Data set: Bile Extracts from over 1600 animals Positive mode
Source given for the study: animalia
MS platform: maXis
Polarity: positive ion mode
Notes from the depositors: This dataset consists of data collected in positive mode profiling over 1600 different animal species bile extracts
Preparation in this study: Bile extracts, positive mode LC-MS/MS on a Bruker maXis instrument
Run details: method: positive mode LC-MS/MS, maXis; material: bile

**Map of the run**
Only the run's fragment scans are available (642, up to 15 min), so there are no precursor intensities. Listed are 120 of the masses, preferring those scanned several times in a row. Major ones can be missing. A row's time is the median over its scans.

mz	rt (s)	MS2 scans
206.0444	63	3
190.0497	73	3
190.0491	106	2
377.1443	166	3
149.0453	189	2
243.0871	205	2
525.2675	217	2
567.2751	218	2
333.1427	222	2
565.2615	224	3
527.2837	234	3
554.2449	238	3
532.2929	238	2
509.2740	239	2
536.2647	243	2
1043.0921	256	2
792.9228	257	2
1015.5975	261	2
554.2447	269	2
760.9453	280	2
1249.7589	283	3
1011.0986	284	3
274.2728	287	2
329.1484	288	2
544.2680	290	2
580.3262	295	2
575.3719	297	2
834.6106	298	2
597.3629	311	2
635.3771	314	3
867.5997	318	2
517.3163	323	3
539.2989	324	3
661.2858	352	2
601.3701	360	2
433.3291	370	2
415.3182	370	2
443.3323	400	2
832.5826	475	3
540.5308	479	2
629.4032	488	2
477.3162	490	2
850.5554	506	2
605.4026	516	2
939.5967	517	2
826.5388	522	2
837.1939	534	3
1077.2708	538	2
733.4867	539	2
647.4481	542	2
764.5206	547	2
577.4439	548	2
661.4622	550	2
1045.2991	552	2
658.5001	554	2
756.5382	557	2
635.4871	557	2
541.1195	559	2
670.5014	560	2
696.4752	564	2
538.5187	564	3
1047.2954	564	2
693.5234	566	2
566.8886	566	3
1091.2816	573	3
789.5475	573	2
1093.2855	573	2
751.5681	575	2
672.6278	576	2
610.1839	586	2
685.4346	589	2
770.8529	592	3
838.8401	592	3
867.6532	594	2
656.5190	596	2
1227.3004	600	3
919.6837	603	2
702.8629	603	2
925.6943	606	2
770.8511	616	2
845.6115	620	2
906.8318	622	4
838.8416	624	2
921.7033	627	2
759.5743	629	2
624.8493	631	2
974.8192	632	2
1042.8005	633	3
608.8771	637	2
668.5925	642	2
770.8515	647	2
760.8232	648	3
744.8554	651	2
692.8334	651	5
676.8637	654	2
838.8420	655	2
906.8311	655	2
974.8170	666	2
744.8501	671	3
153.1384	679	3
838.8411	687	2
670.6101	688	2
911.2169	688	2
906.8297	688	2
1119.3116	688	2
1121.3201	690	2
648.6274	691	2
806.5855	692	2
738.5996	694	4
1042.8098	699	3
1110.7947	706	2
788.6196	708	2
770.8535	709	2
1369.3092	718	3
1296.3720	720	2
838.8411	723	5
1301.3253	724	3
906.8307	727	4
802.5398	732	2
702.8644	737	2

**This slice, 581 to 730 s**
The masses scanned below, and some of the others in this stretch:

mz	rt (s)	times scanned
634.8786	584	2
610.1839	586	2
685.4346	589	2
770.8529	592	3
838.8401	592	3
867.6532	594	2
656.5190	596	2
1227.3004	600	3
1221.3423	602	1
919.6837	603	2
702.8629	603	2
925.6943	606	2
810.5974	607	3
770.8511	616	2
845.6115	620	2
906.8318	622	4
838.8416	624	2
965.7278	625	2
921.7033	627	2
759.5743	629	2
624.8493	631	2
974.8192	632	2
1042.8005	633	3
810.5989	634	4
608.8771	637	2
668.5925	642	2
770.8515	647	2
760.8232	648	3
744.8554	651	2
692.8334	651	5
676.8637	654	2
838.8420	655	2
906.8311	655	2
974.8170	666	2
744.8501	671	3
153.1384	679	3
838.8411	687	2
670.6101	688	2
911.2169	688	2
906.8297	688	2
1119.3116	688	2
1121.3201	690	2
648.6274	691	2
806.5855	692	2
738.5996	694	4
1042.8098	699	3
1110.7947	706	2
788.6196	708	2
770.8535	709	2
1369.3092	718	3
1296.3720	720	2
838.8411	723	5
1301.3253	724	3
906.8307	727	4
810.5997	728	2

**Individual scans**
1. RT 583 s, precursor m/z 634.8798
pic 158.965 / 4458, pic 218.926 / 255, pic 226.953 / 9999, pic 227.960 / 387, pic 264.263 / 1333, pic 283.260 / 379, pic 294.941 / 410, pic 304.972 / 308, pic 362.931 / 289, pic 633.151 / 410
Likely salt cluster ion. (p = 0.80)

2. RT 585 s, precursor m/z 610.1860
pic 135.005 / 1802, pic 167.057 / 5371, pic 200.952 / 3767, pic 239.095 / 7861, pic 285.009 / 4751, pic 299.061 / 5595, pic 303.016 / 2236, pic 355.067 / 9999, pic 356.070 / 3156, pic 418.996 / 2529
Likely siloxane background ion. (p = 0.95)

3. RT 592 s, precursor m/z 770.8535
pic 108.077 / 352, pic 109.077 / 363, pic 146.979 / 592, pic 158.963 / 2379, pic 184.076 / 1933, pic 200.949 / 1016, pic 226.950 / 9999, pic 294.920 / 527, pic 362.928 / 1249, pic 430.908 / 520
Likely salt cluster ion. (p = 0.90)

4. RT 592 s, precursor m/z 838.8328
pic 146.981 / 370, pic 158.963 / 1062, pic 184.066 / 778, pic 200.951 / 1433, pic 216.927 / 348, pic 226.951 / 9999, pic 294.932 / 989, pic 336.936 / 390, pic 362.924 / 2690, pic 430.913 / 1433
Likely salt cluster ion. (p = 0.76)

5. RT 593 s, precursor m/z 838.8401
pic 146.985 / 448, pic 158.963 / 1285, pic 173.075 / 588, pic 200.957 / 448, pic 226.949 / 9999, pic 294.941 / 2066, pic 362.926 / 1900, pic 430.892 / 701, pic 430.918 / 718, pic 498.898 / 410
Likely salt cluster ion. (p = 0.89)

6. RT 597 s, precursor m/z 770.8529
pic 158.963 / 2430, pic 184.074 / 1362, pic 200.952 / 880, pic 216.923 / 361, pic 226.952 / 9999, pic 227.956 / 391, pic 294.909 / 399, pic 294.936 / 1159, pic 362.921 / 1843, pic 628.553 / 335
Likely salt cluster ion. (p = 0.90)

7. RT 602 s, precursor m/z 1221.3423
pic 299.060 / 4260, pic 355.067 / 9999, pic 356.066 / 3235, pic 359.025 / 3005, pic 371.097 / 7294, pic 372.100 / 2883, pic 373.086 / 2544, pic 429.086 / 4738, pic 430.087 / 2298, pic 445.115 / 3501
Likely siloxane background ion. (p = 0.95)

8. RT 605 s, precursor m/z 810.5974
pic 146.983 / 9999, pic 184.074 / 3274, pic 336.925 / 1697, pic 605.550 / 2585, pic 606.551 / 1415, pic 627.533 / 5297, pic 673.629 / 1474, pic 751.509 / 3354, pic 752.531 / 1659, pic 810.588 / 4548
Likely formula C46H84NO8P ([M+H]+, ion C46H85NO8P+). (p = 0.84). Class: Glycerophospholipids.
Assigned peaks:
- 146.983 = C4H4O4P+
- 605.550 = C39H73O4+
- 627.533 = C41H71O4+

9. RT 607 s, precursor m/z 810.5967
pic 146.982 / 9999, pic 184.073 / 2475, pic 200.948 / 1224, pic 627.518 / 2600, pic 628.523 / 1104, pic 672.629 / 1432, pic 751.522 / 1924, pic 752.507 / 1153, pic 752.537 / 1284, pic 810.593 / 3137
Best ion formula, uncertain: C46H85NO8P+.

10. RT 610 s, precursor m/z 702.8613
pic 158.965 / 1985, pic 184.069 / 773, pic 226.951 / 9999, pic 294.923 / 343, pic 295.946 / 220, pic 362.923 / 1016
Likely salt cluster ion. This scan alone may not settle the call. (p = 0.75)

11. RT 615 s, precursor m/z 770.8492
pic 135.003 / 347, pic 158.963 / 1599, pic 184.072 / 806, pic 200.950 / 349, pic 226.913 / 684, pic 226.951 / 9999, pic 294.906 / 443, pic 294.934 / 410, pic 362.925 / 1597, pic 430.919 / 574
Likely salt cluster ion. (p = 0.90)

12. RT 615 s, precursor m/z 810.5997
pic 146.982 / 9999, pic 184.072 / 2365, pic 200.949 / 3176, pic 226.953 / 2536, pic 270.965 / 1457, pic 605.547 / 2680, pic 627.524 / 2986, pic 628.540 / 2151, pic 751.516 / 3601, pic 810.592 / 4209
Composition C46H85NO8P+; not identified further.

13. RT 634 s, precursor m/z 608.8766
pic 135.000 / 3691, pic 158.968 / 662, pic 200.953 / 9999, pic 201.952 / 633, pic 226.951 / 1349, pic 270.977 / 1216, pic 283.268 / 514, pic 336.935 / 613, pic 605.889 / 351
Likely inorganic or metal-containing ion. (p = 0.80)

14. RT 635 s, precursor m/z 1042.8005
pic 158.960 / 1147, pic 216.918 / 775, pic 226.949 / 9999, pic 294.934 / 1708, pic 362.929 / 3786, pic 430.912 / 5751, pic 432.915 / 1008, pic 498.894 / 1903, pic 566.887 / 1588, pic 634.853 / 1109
Likely salt cluster ion. (p = 0.95)

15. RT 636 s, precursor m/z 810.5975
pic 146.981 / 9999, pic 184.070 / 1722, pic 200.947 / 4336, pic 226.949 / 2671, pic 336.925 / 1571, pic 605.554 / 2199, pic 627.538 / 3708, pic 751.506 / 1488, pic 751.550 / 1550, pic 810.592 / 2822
Best ion formula, uncertain: C46H85NO8P+.

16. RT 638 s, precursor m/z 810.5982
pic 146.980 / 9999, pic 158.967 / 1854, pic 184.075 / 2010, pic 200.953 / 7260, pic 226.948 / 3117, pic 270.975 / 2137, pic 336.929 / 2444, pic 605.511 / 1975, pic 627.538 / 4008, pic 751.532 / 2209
Best ion formula, uncertain: C46H85NO8P+. This scan alone may not settle the call.

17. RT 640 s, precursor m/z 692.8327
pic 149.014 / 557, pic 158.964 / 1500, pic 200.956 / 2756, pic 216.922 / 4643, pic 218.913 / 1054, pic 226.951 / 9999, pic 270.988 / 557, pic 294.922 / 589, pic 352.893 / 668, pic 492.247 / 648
Likely inorganic or metal-containing ion. (p = 0.80)

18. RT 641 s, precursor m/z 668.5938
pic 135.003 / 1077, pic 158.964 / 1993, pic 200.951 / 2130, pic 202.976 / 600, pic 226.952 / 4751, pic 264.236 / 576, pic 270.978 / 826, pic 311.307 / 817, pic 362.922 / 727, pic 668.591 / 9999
Best ion formula, uncertain: C42H79NNaO3+. Another ion of the same compound would help confirm this.

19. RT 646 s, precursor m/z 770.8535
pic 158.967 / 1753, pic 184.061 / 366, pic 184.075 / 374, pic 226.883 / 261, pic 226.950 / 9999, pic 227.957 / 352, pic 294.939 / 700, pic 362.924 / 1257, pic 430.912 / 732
Likely salt cluster ion. (p = 0.90)

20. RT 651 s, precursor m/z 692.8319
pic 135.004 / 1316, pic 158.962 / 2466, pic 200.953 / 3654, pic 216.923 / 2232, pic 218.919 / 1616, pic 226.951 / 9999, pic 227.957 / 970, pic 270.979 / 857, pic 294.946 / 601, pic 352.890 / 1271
Likely inorganic or metal-containing ion. (p = 0.80)

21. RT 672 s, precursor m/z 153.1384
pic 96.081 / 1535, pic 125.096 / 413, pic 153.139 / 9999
Composition C9H17N2+; not identified further. (p = 1.00).
Assigned peaks:
- 96.081 = C6H10N+ (C3H7N lost)
- 153.139 = C9H17N2+ precursor

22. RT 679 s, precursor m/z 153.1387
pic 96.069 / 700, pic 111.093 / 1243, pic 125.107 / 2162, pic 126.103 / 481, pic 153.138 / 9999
Composition C9H17N2+; not identified further. (p = 1.00).
Assigned peaks:
- 111.093 = C6H11N2+ (C3H6 lost)
- 125.107 = C7H13N2+ (C2H4 lost)
- 153.138 = C9H17N2+ precursor

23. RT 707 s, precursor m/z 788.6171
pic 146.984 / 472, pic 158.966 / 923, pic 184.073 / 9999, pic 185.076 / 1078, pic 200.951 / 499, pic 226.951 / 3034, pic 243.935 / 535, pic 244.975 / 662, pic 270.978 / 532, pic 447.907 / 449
Likely formula C44H86NO8P ([M+H]+, ion C44H87NO8P+). (p = 0.94). Class: Glycerophospholipids.
Assigned peaks:
- 146.984 = C4H4O4P+
- 184.073 = C5H15NO4P+

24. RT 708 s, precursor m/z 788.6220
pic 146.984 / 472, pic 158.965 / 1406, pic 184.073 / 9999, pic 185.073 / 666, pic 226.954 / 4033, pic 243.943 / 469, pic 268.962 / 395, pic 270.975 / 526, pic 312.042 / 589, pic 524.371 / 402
Likely formula C44H86NO8P ([M+H]+, ion C44H87NO8P+). (p = 0.93).
Assigned peaks:
- 146.984 = C4H4O4P+
- 184.073 = C5H15NO4P+
- 524.371 = C26H55NO7P+

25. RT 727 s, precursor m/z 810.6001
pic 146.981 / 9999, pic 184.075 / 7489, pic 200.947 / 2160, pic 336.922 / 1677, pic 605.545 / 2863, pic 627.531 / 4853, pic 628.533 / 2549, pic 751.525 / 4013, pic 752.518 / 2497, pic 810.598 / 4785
Composition C44H86NNaO8P+; not identified further. (p = 0.95). Class: Glycerophospholipids.
Assigned peaks:
- 146.981 = C2H5NaO4P+
- 751.525 = C41H77NaO8P+ (C3H9N lost)
- 752.518 = C40H76NNaO8P+ (C4H10 lost)
- 810.598 = C44H86NNaO8P+ precursor

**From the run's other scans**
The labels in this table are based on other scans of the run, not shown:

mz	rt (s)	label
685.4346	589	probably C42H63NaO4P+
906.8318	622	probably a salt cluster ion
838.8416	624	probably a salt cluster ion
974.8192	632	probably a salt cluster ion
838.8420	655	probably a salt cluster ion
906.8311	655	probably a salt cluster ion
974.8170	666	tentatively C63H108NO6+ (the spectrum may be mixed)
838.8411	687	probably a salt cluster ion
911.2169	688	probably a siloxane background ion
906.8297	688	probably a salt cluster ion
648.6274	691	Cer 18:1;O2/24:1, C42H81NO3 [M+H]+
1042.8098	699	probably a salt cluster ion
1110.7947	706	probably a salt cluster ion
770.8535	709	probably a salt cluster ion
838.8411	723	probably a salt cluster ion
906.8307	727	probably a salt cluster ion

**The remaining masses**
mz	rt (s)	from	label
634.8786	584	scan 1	probably a salt cluster ion
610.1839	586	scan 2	probably a siloxane background ion
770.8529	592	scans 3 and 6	probably a salt cluster ion
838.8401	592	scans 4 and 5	probably a salt cluster ion
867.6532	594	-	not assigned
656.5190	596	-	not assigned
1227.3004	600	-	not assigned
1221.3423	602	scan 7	probably a siloxane background ion
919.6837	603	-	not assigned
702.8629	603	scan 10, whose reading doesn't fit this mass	not assigned
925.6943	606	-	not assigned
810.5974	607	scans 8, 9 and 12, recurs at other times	probably C46H84NO8P [M+H]+ (perhaps background, or a peak's tail)
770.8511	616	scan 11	probably a salt cluster ion
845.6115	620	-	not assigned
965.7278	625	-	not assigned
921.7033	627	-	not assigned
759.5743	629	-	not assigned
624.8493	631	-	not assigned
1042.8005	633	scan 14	probably a salt cluster ion
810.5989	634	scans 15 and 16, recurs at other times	tentatively C46H85NO8P+ (perhaps background, or a peak's tail)
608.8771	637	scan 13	probably an inorganic or metal-containing ion
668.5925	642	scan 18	tentatively C42H79NNaO3+
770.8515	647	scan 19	probably a salt cluster ion
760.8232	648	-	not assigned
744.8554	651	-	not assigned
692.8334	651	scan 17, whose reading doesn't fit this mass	not assigned
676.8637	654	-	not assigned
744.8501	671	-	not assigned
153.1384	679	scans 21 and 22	C9H17N2+
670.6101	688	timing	probably [M+Na]+ of the molecule that gives 648.6274 (Cer 18:1;O2/24:1)
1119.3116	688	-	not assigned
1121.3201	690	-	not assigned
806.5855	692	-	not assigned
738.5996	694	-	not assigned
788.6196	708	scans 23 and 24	probably C44H86NO8P [M+H]+
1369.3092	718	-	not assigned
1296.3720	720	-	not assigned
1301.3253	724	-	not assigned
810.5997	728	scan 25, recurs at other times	C44H86NNaO8P+ (perhaps background, or a peak's tail)

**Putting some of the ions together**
- At 691 s, 2 masses probably come from one molecule, Cer 18:1;O2/24:1 (C42H81NO3): 648.6274 [M+H]+ and 670.6101 [M+Na]+.